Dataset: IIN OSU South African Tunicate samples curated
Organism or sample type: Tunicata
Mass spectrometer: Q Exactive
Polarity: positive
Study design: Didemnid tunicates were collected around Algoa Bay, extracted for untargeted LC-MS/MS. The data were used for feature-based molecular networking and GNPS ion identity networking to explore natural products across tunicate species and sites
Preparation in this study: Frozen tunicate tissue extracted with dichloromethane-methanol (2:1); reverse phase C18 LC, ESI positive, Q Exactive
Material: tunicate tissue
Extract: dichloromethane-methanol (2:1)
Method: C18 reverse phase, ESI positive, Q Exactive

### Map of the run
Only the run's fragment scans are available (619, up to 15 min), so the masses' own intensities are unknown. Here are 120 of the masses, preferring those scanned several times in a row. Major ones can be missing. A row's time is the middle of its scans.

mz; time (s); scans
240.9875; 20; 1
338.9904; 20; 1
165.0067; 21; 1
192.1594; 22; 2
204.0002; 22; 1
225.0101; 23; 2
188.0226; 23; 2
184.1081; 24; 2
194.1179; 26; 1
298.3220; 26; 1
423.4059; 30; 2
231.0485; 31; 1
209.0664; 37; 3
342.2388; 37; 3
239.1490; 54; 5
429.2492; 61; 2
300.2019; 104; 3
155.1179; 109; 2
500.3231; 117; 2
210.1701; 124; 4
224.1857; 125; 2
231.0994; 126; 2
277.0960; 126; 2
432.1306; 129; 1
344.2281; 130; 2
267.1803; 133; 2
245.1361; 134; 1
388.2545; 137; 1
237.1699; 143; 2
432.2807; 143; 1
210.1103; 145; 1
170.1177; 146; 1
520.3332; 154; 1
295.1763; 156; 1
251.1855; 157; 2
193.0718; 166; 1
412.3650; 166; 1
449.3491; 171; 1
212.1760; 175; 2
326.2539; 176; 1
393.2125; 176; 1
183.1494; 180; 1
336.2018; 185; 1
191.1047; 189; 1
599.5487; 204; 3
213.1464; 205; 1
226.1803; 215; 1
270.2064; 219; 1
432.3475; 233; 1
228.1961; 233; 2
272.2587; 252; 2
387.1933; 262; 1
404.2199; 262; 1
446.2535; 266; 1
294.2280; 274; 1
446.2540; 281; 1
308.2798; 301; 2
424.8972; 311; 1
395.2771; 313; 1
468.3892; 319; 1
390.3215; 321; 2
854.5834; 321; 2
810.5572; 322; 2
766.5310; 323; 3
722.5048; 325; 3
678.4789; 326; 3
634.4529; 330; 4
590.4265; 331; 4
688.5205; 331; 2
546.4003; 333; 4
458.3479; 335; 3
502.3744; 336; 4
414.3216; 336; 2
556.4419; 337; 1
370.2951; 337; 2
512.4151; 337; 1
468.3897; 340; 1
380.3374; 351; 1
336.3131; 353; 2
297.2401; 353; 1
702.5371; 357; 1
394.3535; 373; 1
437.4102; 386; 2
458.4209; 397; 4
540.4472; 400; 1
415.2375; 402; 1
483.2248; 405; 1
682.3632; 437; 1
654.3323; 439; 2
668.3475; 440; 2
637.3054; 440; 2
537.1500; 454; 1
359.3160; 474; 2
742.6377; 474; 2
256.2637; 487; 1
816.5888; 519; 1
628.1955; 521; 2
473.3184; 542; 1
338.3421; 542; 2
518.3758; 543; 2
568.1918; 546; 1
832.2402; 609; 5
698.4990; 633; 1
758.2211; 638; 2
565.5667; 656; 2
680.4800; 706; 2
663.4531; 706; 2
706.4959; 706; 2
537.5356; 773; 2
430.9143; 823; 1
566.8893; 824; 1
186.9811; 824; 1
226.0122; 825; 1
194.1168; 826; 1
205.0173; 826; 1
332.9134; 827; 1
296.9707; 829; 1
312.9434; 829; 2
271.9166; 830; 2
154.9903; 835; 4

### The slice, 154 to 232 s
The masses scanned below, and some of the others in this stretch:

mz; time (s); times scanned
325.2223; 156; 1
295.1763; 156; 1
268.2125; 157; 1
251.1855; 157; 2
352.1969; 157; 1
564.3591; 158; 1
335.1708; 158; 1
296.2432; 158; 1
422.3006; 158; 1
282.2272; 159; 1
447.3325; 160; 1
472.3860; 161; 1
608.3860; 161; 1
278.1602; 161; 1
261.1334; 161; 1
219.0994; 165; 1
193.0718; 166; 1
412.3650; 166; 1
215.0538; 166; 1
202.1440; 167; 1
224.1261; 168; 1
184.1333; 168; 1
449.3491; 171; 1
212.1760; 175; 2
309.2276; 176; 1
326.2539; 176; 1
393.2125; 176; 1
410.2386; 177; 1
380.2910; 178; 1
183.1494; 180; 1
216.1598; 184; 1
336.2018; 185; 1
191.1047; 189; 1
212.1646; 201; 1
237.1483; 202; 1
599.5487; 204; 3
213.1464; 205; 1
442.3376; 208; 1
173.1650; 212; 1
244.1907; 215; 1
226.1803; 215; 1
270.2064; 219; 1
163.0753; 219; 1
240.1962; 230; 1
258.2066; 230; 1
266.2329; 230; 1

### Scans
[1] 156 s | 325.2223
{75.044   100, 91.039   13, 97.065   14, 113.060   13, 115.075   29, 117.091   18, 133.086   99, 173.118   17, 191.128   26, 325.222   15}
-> Likely formula C15H32O7 ([M+H]+, ion C15H33O7+).
Possible structures for C15H32O7 [M+H]+ (probability): CC(O)COCC(COCC(C)OCC(C)O)OCC(C)O 0.12 | CC(O)COC(C)COCC(O)COC(C)COC(C)CO 0.05 | other 0.83
Assigned peaks: m/z 325.222 C15H33O7+ (precursor) | m/z 191.128 C9H19O4+ (loss of C6H14O3) | m/z 173.118 C9H17O3+ | m/z 133.086 C6H13O3+ (loss of C9H20O4) | m/z 117.091 C6H13O2+ | m/z 115.075 C6H11O2+ | m/z 113.060 C6H9O2+ | m/z 97.065 C6H9O+ | m/z 91.039 C3H7O3+ | m/z 75.044 C3H7O2+

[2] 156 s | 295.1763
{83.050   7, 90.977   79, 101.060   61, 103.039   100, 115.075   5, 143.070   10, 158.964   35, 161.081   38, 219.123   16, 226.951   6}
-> By mass alone: 103.039 C4H7O3+, 101.060 C5H9O2+, 83.050 C5H7O+.

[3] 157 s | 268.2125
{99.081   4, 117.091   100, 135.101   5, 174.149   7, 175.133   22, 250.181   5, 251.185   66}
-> Likely formula C12H26O5 ([M+NH4]+, ion C12H30NO5+). Likely class: Organooxygen compounds.
Possible structures for C12H26O5 [M+NH4]+ (probability): 3-[3-[3-(3-hydroxypropoxy)propoxy]propoxy]propan-1-ol, OCCCOCCCOCCCOCCCO 0.22 | CC(O)COCC(C)OC(C)COCC(C)O 0.10 | CC(O)COC(C)COCC(C)OCC(C)O 0.03 | other 0.65
Assigned peaks: m/z 251.185 C12H27O5+ (loss of NH3) | m/z 175.133 C9H19O3+ | m/z 174.149 C9H20NO2+ | m/z 135.101 C6H15O3+ (loss of C6H15NO2) | m/z 117.091 C6H13O2+ | m/z 99.081 C6H11O+

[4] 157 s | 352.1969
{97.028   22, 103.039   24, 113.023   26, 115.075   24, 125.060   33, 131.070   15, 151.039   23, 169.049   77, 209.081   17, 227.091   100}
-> Likely formula C15H26O8 ([M+NH4]+, ion C15H30NO8+).
Assigned peaks: m/z 169.049 C8H9O4+ | m/z 151.039 C8H7O3+ | m/z 131.070 C6H11O3+ | m/z 125.060 C7H9O2+ | m/z 115.075 C6H11O2+ | m/z 113.023 C5H5O3+ | m/z 103.039 C4H7O3+ | m/z 97.028 C5H5O2+

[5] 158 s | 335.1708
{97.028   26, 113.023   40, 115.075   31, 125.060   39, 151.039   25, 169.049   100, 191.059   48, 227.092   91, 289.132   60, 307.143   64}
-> Comes out with scan 4, and together they fit one molecule, C15H26O8, as [M+NH4]+ there and [M+H]+ here. So this ion is probably C15H27O8+.
Assigned peaks: m/z 169.049 C8H9O4+ | m/z 151.039 C8H7O3+ | m/z 125.060 C7H9O2+ | m/z 115.075 C6H11O2+ | m/z 113.023 C5H5O3+ | m/z 97.028 C5H5O2+

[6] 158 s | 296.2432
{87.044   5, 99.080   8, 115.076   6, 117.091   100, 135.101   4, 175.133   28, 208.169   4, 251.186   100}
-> [M+NH4]+ of C14H30O5; best candidate, uncertain: CCOCC(C)OCC(C)OCC(C)OCC(C)O.
Possible structures for C14H30O5 [M+NH4]+ (probability): CCOCC(C)OCC(C)OCC(C)OCC(C)O 0.62 | 2-[2-[2-(2-ethoxypropoxy)propoxy]propoxy]propan-1-ol, CCOC(C)COC(C)COC(C)COC(C)CO 0.06 | other 0.32
Assigned peaks: m/z 251.186 C12H27O5+ (loss of C2H7N) | m/z 208.169 C13H22NO+ | m/z 135.101 C6H15O3+ (loss of C8H19NO2) | m/z 117.091 C6H13O2+ | m/z 115.076 C6H11O2+ | m/z 99.080 C6H11O+ | m/z 87.044 C4H7O2+

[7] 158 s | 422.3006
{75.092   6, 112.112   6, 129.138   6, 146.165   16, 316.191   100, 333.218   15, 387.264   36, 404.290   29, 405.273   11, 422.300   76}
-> Ion formula probably C23H40N3O4+.
Assigned peaks: m/z 422.300 C23H40N3O4+ (precursor) | m/z 405.273 C23H37N2O4+ (loss of NH3) | m/z 404.290 C23H38N3O3+ (loss of H2O) | m/z 387.264 C23H35N2O3+ (loss of H2O + NH3) | m/z 333.218 C19H29N2O3+ (loss of C4H11NO) | m/z 146.165 C7H20N3+ | m/z 129.138 C7H17N2+ | m/z 112.112 C7H14N+ | m/z 75.092 C3H11N2+

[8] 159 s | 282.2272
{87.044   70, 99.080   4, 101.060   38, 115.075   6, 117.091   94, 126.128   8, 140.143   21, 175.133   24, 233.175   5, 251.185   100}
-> Neutral losses: CH5N to 251.185. By mass alone: 126.128 C8H16N+.

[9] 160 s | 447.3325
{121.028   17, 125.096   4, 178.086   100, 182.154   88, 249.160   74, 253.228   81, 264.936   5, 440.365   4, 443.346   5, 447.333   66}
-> Likely formula C25H42N4O3 ([M+H]+, ion C25H43N4O3+).
Possible structures for C25H42N4O3 [M+H]+ (probability): CCC=CCCCC(=O)NCCCNCCCCNCCCNC(=O)c1ccc(O)cc1 (in silico) 0.12 | other 0.88
Assigned peaks: m/z 447.333 C25H43N4O3+ (precursor) | m/z 253.228 C15H29N2O+ (loss of C10H14N2O2) | m/z 249.160 C14H21N2O2+ (loss of C11H22N2O) | m/z 182.154 C11H20NO+ | m/z 178.086 C10H12NO2+ | m/z 125.096 C8H13O+ | m/z 121.028 C7H5O2+

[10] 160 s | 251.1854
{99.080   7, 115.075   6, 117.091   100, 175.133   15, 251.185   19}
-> Appears at about the same time as scan 3, and together they fit one molecule, C12H26O5, as [M+NH4]+ there and [M+H]+ here. That would make the ion C12H27O5+.
Assigned peaks: m/z 251.185 C12H27O5+ (precursor) | m/z 175.133 C9H19O3+ (loss of C3H8O2) | m/z 117.091 C6H13O2+ (loss of C6H14O3) | m/z 115.075 C6H11O2+ | m/z 99.080 C6H11O+

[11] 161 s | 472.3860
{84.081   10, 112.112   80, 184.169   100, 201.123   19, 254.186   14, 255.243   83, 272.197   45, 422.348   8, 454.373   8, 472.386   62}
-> Likely formula C24H49N5O4 ([M+H]+, ion C24H50N5O4+).
Assigned peaks: m/z 472.386 C24H50N5O4+ (precursor) | m/z 454.373 C24H48N5O3+ (loss of H2O) | m/z 422.348 C23H44N5O2+ | m/z 272.197 C13H26N3O3+ | m/z 255.243 C15H31N2O+ | m/z 254.186 C13H24N3O2+ | m/z 201.123 C9H17N2O3+ | m/z 184.169 C11H22NO+ | m/z 112.112 C7H14N+ | m/z 84.081 C5H10N+

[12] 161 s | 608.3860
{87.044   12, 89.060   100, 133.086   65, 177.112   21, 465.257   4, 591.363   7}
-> Tentative: HO-PEG13-OH (C26H54O14, [M+NH4]+), OCCOCCOCCOCCOCCOCCOCCOCCOCCOCCOCCOCCOCCO, or a close isomer.
Assigned peaks: m/z 177.112 C8H17O4+ | m/z 133.086 C6H13O3+ | m/z 89.060 C4H9O2+ | m/z 87.044 C4H7O2+

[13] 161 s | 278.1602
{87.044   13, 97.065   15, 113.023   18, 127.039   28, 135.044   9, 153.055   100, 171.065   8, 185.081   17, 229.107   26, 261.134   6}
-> By mass alone: 97.065 C6H9O+, 87.044 C4H7O2+.

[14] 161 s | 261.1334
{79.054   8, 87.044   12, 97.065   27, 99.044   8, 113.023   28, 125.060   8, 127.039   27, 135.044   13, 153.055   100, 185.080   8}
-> By mass alone: 125.060 C7H9O2+, 113.023 C5H5O3+, 99.044 C5H7O2+, 97.065 C6H9O+, 87.044 C4H7O2+, 79.054 C6H7+.

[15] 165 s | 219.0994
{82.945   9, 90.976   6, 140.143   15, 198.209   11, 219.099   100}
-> The ion is C11H16NaO3+. Another ion of the same compound would help confirm this.

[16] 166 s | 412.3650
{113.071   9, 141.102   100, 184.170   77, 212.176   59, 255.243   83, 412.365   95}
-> Candidate ion formulas, none certain: C22H46N5O2+ 0.22. By mass alone: 141.102 C7H13N2O+, 113.071 C5H9N2O+.

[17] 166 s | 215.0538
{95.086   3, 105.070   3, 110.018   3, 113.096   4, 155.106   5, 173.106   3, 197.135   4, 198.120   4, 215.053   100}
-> Ion formula probably C8H16NaOS2+. Another ion of the same compound would help confirm this.

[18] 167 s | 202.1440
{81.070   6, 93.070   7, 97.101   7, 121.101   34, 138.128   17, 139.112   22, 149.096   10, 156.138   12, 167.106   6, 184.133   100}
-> [M+H]+ of C10H19NO3; best candidate, uncertain: 10-amino-10-oxodecanoic acid, NC(=O)CCCCCCCCC(=O)O.
Possible structures for C10H19NO3 [M+H]+ (probability): 10-amino-10-oxodecanoic acid, NC(=O)CCCCCCCCC(=O)O 0.62 | 8-amino-3,6-dimethyl-8-oxooctanoic acid, CC(CCC(C)CC(=O)O)CC(N)=O 0.08 | other 0.30
Assigned peaks: m/z 184.133 C10H18NO2+ (loss of H2O) | m/z 167.106 C10H15O2+ (loss of H2O + NH3) | m/z 156.138 C9H18NO+ (loss of CH2O2) | m/z 149.096 C10H13O+ (loss of 2 H2O + NH3) | m/z 139.112 C9H15O+ (loss of CH5NO2) | m/z 138.128 C9H16N+ (loss of CH2O2 + H2O) | m/z 121.101 C9H13+ | m/z 97.101 C7H13+ (loss of C3H7NO3) | m/z 93.070 C7H9+ | m/z 81.070 C6H9+ (loss of C4H11NO3)

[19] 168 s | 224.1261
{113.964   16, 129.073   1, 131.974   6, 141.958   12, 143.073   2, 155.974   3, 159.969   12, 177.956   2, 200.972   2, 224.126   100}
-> Elutes with scan 18, and the two masses fit one molecule, C10H19NO3, as [M+H]+ there and [M+Na]+ here. That would make the ion C10H19NNaO3+.

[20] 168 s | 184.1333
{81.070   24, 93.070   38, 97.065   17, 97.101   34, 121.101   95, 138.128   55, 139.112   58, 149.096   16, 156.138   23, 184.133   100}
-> Elutes with scan 18, and the two masses fit one molecule, C10H19NO3, as [M+H]+ there and [M+H-H2O]+ here. So this ion is probably C10H18NO2+.
Assigned peaks: m/z 184.133 C10H18NO2+ (precursor) | m/z 156.138 C9H18NO+ (loss of CO) | m/z 149.096 C10H13O+ (loss of H2O + NH3) | m/z 139.112 C9H15O+ (loss of CH3NO) | m/z 138.128 C9H16N+ (loss of CH2O2) | m/z 121.101 C9H13+ (loss of CH5NO2) | m/z 97.101 C7H13+ (loss of C3H5NO2) | m/z 97.065 C6H9O+ (loss of C4H9NO) | m/z 93.070 C7H9+ (loss of C3H9NO2) | m/z 81.070 C6H9+ (loss of C4H9NO2)

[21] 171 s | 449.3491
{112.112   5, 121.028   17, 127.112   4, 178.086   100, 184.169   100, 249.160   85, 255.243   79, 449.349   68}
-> Likely formula C25H44N4O3 ([M+H]+, ion C25H45N4O3+). Likely class: Benzene and substituted derivatives.
Possible structures for C25H44N4O3 [M+H]+ (probability): CCCCCCCC(=O)NCCCNCCCCNCCCNC(=O)c1ccc(O)cc1 (in silico) 0.23 | other 0.77
Assigned peaks: m/z 449.349 C25H45N4O3+ (precursor) | m/z 255.243 C15H31N2O+ (loss of C10H14N2O2) | m/z 249.160 C14H21N2O2+ | m/z 184.169 C11H22NO+ | m/z 178.086 C10H12NO2+ | m/z 127.112 C8H15O+ | m/z 121.028 C7H5O2+ | m/z 112.112 C7H14N+

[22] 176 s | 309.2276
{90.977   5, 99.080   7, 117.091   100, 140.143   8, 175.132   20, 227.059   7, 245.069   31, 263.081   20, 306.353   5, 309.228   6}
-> Likely formula C15H32O6 ([M+H]+, ion C15H33O6+). Likely class: Organooxygen compounds.
Possible structures for C15H32O6 [M+H]+ (probability): PPG (5), CC(O)COC(C)COC(C)COC(C)COC(C)CO 0.29 | OCCCOCCCOCCCOCCCOCCCO 0.06 | CC(O)COCC(C)OC(C)COCC(C)OC(C)CO 0.04 | other 0.61
Assigned peaks: m/z 309.228 C15H33O6+ (precursor) | m/z 175.132 C9H19O3+ (loss of C6H14O3) | m/z 117.091 C6H13O2+ (loss of C9H20O4) | m/z 99.080 C6H11O+

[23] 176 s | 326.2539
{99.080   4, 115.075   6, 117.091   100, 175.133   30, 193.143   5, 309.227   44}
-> Appears at about the same time as scan 22, and together they fit one molecule, C15H32O6, as [M+H]+ there and [M+NH4]+ here. Tentatively PPG (5), CC(O)COC(C)COC(C)COC(C)COC(C)CO or a related isomer (C15H32O6, [M+NH4]+). Likely class: Organooxygen compounds.
Possible structures for C15H32O6 [M+NH4]+ (probability): PPG (5), CC(O)COC(C)COC(C)COC(C)COC(C)CO 0.33 | OCCCOCCCOCCCOCCCOCCCO 0.22 | CC(O)COCC(C)OCC(C)OCC(C)OCC(C)O (in silico) 0.06 | CC(O)COC(C)COCC(C)OCC(C)OCC(C)O 0.04 | CC(O)COCC(C)OC(C)COCC(C)OC(C)CO 0.03 | other 0.32
Assigned peaks: m/z 309.227 C15H33O6+ (loss of NH3) | m/z 193.143 C9H21O4+ (loss of C6H15NO2) | m/z 175.133 C9H19O3+ | m/z 117.091 C6H13O2+ | m/z 115.075 C6H11O2+ | m/z 99.080 C6H11O+

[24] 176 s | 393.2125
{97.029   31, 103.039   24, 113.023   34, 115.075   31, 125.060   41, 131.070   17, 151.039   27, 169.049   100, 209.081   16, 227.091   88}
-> By mass alone: 125.060 C7H9O2+, 115.075 C6H11O2+, 113.023 C5H5O3+, 103.039 C4H7O3+, 97.029 C5H5O2+.

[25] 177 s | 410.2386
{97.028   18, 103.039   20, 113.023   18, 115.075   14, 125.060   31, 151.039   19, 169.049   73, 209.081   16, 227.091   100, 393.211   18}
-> Neutral losses: NH3 to 393.211. By mass alone: 125.060 C7H9O2+, 115.075 C6H11O2+, 113.023 C5H5O3+, 103.039 C4H7O3+, 97.028 C5H5O2+.

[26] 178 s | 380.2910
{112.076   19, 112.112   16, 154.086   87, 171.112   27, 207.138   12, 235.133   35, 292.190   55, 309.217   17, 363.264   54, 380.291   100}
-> Likely formula C21H37N3O3 ([M+H]+, ion C21H38N3O3+).
Assigned peaks: m/z 380.291 C21H38N3O3+ (precursor) | m/z 363.264 C21H35N2O3+ (loss of NH3) | m/z 309.217 C17H29N2O3+ (loss of C4H9N) | m/z 292.190 C17H26NO3+ (loss of C4H12N2) | m/z 235.133 C14H19O3+ (loss of C7H19N3) | m/z 207.138 C13H19O2+ (loss of C8H19N3O) | m/z 171.112 C8H15N2O2+ | m/z 154.086 C8H12NO2+ | m/z 112.112 C7H14N+ | m/z 112.076 C6H10NO+

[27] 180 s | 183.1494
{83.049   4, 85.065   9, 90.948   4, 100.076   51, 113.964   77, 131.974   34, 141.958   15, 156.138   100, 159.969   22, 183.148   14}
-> Likely formula C10H18N2O ([M+H]+, ion C10H19N2O+).
Assigned peaks: m/z 183.148 C10H19N2O+ (precursor) | m/z 156.138 C9H18NO+ (loss of HCN) | m/z 100.076 C5H10NO+ (loss of C5H9N) | m/z 85.065 C5H9O+ (loss of C5H10N2) | m/z 83.049 C5H7O+ (loss of C5H12N2)

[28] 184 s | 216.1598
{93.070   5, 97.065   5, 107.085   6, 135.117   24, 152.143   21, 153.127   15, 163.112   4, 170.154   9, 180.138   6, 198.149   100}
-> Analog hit: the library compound | CCCC(C)CC(CN)CC(=O)O | [M+H]+ | delta +27.9949 | +CO. Likely C11H21NO3, observed as [M+H]+. Treat the relationship as a lead only.
Assigned peaks: m/z 198.149 C11H20NO2+ (loss of H2O) | m/z 180.138 C11H18NO+ (loss of 2 H2O) | m/z 170.154 C10H20NO+ (loss of CH2O2) | m/z 163.112 C11H15O+ (loss of 2 H2O + NH3) | m/z 153.127 C10H17O+ (loss of CH5NO2) | m/z 152.143 C10H18N+ (loss of CH2O2 + H2O) | m/z 135.117 C10H15+ | m/z 107.085 C8H11+ | m/z 97.065 C6H9O+ (loss of C5H13NO2) | m/z 93.070 C7H9+

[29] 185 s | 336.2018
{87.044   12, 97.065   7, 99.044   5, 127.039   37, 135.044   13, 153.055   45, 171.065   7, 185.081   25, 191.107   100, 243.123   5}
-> By mass alone: 127.039 C6H7O3+, 99.044 C5H7O2+, 87.044 C4H7O2+.

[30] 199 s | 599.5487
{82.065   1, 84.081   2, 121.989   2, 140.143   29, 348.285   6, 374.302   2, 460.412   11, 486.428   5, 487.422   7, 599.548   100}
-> Likely formula C35H66N8 ([M+H]+, ion C35H67N8+). Likely class: Organonitrogen compounds.
Possible structures for C35H66N8 [M+H]+ (probability): CC(C)(C)CC(C)(C)Nc1nc2nc(n1)N(C1CC(C)(C)NC(C)(C)C1)CCCCCCN2C1CC(C)(C)NC(C)(C)C1 0.25 | Cc1nc(NC2CCCCC2)nc(N(CCCCCCN(C)C2CC(C)(C)NC(C)(C)C2)C2CC(C)(C)NC(C)(C)C2)n1 0.06 | other 0.69
Assigned peaks: m/z 599.548 C35H67N8+ (precursor) | m/z 487.422 C27H51N8+ (loss of C8H16) | m/z 486.428 C28H52N7+ (loss of C7H15N) | m/z 460.412 C26H50N7+ (loss of C9H17N) | m/z 374.302 C20H36N7+ | m/z 348.285 C18H34N7+ | m/z 140.143 C9H18N+ | m/z 84.081 C5H10N+ | m/z 82.065 C5H8N+

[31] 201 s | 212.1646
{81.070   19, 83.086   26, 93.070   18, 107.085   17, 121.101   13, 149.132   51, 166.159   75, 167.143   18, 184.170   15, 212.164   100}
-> The ion is C12H22NO2+.
Assigned peaks: m/z 212.164 C12H22NO2+ (precursor) | m/z 184.170 C11H22NO+ (loss of CO) | m/z 167.143 C11H19O+ (loss of CH3NO) | m/z 166.159 C11H20N+ (loss of CH2O2) | m/z 149.132 C11H17+ (loss of CH5NO2) | m/z 121.101 C9H13+ (loss of C3H9NO2) | m/z 107.085 C8H11+ (loss of C4H11NO2) | m/z 93.070 C7H9+ (loss of C5H13NO2) | m/z 83.086 C6H11+ (loss of C6H11NO2) | m/z 81.070 C6H9+ (loss of C6H13NO2)

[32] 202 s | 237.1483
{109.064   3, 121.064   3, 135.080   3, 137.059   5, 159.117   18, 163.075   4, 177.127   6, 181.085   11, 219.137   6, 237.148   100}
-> The ion is C14H21O3+.
Assigned peaks: m/z 237.148 C14H21O3+ (precursor) | m/z 219.137 C14H19O2+ (loss of H2O) | m/z 181.085 C10H13O3+ (loss of C4H8) | m/z 177.127 C12H17O+ (loss of C2H4O2) | m/z 163.075 C10H11O2+ (loss of C4H10O) | m/z 159.117 C12H15+ (loss of C2H6O3) | m/z 137.059 C8H9O2+ (loss of C6H12O) | m/z 135.080 C9H11O+ (loss of C5H10O2) | m/z 121.064 C8H9O+ (loss of C6H12O2) | m/z 109.064 C7H9O+ (loss of C7H12O2)

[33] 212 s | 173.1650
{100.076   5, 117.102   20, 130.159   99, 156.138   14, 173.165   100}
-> Likely formula C9H20N2O ([M+H]+, ion C9H21N2O+). Likely class: Organic carbonic acids and derivatives.
Possible structures for C9H20N2O [M+H]+ (probability): 1,1-dibutylurea, CCCCN(CCCC)C(N)=O 0.46 | other 0.54
Assigned peaks: m/z 173.165 C9H21N2O+ (precursor) | m/z 156.138 C9H18NO+ (loss of NH3) | m/z 130.159 C8H20N+ (loss of HNCO) | m/z 117.102 C5H13N2O+ (loss of C4H8) | m/z 100.076 C5H10NO+ (loss of C4H11N)

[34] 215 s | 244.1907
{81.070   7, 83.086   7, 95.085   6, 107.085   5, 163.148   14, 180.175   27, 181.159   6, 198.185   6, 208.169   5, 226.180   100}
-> Likely formula C13H25NO3 ([M+H]+, ion C13H26NO3+). Likely class: Fatty Acyls.
Possible structures for C13H25NO3 [M+H]+ (probability): 13-amino-13-oxotridecanoic acid, NC(=O)CCCCCCCCCCCC(=O)O (in silico) 0.21 | other 0.79
Assigned peaks: m/z 226.180 C13H24NO2+ (loss of H2O) | m/z 208.169 C13H22NO+ (loss of 2 H2O) | m/z 198.185 C12H24NO+ (loss of CH2O2) | m/z 181.159 C12H21O+ (loss of CH5NO2) | m/z 180.175 C12H22N+ (loss of CH2O2 + H2O) | m/z 163.148 C12H19+ | m/z 107.085 C8H11+ | m/z 95.085 C7H11+ (loss of C6H15NO3) | m/z 83.086 C6H11+ (loss of C7H15NO3) | m/z 81.070 C6H9+ (loss of C7H17NO3)

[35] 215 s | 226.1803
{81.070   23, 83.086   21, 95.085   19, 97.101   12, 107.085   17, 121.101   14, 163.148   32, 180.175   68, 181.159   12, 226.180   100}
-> Elutes with scan 34, and together they fit one molecule, C13H25NO3, as [M+H]+ there and [M+H-H2O]+ here. So this ion is probably C13H24NO2+.
Assigned peaks: m/z 226.180 C13H24NO2+ (precursor) | m/z 181.159 C12H21O+ (loss of CH3NO) | m/z 180.175 C12H22N+ (loss of CH2O2) | m/z 163.148 C12H19+ (loss of CH5NO2) | m/z 121.101 C9H13+ (loss of C4H11NO2) | m/z 107.085 C8H11+ (loss of C5H13NO2) | m/z 97.101 C7H13+ (loss of C6H11NO2) | m/z 95.085 C7H11+ (loss of C6H13NO2) | m/z 83.086 C6H11+ (loss of C7H13NO2) | m/z 81.070 C6H9+ (loss of C7H15NO2)

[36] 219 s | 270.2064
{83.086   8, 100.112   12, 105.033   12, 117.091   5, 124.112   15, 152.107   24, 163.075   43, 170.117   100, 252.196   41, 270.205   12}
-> Likely formula C15H27NO3 ([M+H]+, ion C15H28NO3+).
Assigned peaks: m/z 270.205 C15H28NO3+ (precursor) | m/z 252.196 C15H26NO2+ (loss of H2O) | m/z 170.117 C9H16NO2+ (loss of C6H12O) | m/z 152.107 C9H14NO+ (loss of C6H14O2) | m/z 124.112 C8H14N+ (loss of C7H14O3) | m/z 117.091 C6H13O2+ (loss of C9H15NO) | m/z 105.033 C7H5O+ | m/z 100.112 C6H14N+ (loss of C9H14O3) | m/z 83.086 C6H11+ (loss of C9H17NO3)

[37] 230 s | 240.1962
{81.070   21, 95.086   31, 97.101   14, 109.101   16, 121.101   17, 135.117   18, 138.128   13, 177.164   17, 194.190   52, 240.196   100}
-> The ion is C14H26NO2+.
Assigned peaks: m/z 240.196 C14H26NO2+ (precursor) | m/z 194.190 C13H24N+ (loss of CH2O2) | m/z 177.164 C13H21+ (loss of CH5NO2) | m/z 138.128 C9H16N+ (loss of C5H10O2) | m/z 135.117 C10H15+ (loss of C4H11NO2) | m/z 121.101 C9H13+ (loss of C5H13NO2) | m/z 109.101 C8H13+ (loss of C6H13NO2) | m/z 97.101 C7H13+ (loss of C7H13NO2) | m/z 95.086 C7H11+ (loss of C7H15NO2) | m/z 81.070 C6H9+ (loss of C8H17NO2)

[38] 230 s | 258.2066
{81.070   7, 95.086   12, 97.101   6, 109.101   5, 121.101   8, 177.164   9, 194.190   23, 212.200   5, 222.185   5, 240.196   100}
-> Likely formula C14H27NO3 ([M+H]+, ion C14H28NO3+).
Possible structures for C14H27NO3 [M+H]+ (probability): 14-amino-14-oxotetradecanoic acid, NC(=O)CCCCCCCCCCCCC(=O)O (in silico) 0.12 | 14-amino-7-oxotetradecanoic acid, NCCCCCCCC(=O)CCCCCC(=O)O 0.06 | other 0.82
Assigned peaks: m/z 240.196 C14H26NO2+ (loss of H2O) | m/z 222.185 C14H24NO+ (loss of 2 H2O) | m/z 212.200 C13H26NO+ (loss of CH2O2) | m/z 194.190 C13H24N+ (loss of CH2O2 + H2O) | m/z 177.164 C13H21+ | m/z 121.101 C9H13+ | m/z 109.101 C8H13+ (loss of C6H15NO3) | m/z 97.101 C7H13+ (loss of C7H15NO3) | m/z 95.086 C7H11+ (loss of C7H17NO3) | m/z 81.070 C6H9+ (loss of C8H19NO3)

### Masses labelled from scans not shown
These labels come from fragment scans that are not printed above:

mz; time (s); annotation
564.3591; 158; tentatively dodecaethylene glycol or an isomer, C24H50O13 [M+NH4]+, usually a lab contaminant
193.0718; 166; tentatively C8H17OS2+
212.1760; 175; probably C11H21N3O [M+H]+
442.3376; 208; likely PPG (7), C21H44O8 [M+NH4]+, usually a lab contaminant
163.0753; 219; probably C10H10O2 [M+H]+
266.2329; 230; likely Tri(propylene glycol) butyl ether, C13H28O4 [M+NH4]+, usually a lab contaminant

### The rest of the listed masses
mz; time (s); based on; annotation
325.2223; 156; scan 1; probably C15H32O7 [M+H]+
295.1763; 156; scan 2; unknown
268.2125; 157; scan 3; probably C12H26O5 [M+NH4]+
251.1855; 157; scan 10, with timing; probably [M+H]+ of the molecule that gives 268.2125 (C12H26O5)
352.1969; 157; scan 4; probably C15H26O8 [M+NH4]+
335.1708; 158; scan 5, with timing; probably [M+H]+ of the molecule that gives 352.1969 (C15H26O8)
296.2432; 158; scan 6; tentatively CCOCC(C)OCC(C)OCC(C)OCC(C)O, C14H30O5 [M+NH4]+, usually a lab contaminant
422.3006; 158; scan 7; tentatively C23H40N3O4+
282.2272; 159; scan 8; unknown
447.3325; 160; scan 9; probably C25H42N4O3 [M+H]+
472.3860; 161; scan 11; probably C24H49N5O4 [M+H]+
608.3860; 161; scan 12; tentatively HO-PEG13-OH or an isomer, C26H54O14 [M+NH4]+, usually a lab contaminant
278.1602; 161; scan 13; unknown
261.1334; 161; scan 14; unknown
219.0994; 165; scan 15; probably C11H16NaO3+
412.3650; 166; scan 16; unknown
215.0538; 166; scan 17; tentatively C8H16NaOS2+
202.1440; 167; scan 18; tentatively 10-amino-10-oxodecanoic acid, C10H19NO3 [M+H]+
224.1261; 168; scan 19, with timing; probably [M+Na]+ of the molecule that gives 202.1440 (tentatively 10-amino-10-oxodecanoic acid)
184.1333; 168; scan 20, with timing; probably [M+H-H2O]+ of the molecule that gives 202.1440 (tentatively 10-amino-10-oxodecanoic acid)
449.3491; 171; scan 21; probably C25H44N4O3 [M+H]+
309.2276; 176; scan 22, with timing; probably [M+H]+ of the molecule that gives 326.2539 (tentatively PPG (5) or an isomer), usually a lab contaminant
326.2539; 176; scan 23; tentatively PPG (5) or an isomer, C15H32O6 [M+NH4]+, usually a lab contaminant
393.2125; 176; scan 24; unknown
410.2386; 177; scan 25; unknown
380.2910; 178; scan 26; probably C21H37N3O3 [M+H]+
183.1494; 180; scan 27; probably C10H18N2O [M+H]+
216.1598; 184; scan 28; probably C11H21NO3 [M+H]+
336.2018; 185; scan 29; unknown
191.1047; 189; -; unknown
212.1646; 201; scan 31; C12H22NO2+
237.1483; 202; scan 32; C14H21O3+
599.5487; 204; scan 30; probably C35H66N8 [M+H]+
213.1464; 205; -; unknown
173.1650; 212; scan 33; probably C9H20N2O [M+H]+
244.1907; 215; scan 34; probably C13H25NO3 [M+H]+
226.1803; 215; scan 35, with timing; probably [M+H-H2O]+ of the molecule that gives 244.1907 (C13H25NO3)
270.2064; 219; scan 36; probably C15H27NO3 [M+H]+
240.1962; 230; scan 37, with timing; probably [M+H-H2O]+ of the molecule that gives 258.2066 (C14H27NO3)
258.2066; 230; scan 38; probably C14H27NO3 [M+H]+

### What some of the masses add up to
- At 157 s, 2 masses probably come from one molecule, C12H26O5: 268.2125 [M+NH4]+ and 251.1855 [M+H]+.
- At 157 s, 2 masses probably come from one molecule, C15H26O8: 352.1969 [M+NH4]+ and 335.1708 [M+H]+.
- At 167 s, 3 masses probably come from one molecule, tentatively 10-amino-10-oxodecanoic acid (C10H19NO3): 202.1440 [M+H]+, 224.1261 [M+Na]+ and 184.1333 [M+H-H2O]+.
- At 176 s, 2 masses probably come from one molecule, tentatively PPG (5) or an isomer (C15H32O6), usually a lab contaminant: 326.2539 [M+NH4]+ and 309.2276 [M+H]+.
- At 215 s, 2 masses probably come from one molecule, C13H25NO3: 244.1907 [M+H]+ and 226.1803 [M+H-H2O]+.
- At 230 s, 2 masses probably come from one molecule, C14H27NO3: 258.2066 [M+H]+ and 240.1962 [M+H-H2O]+.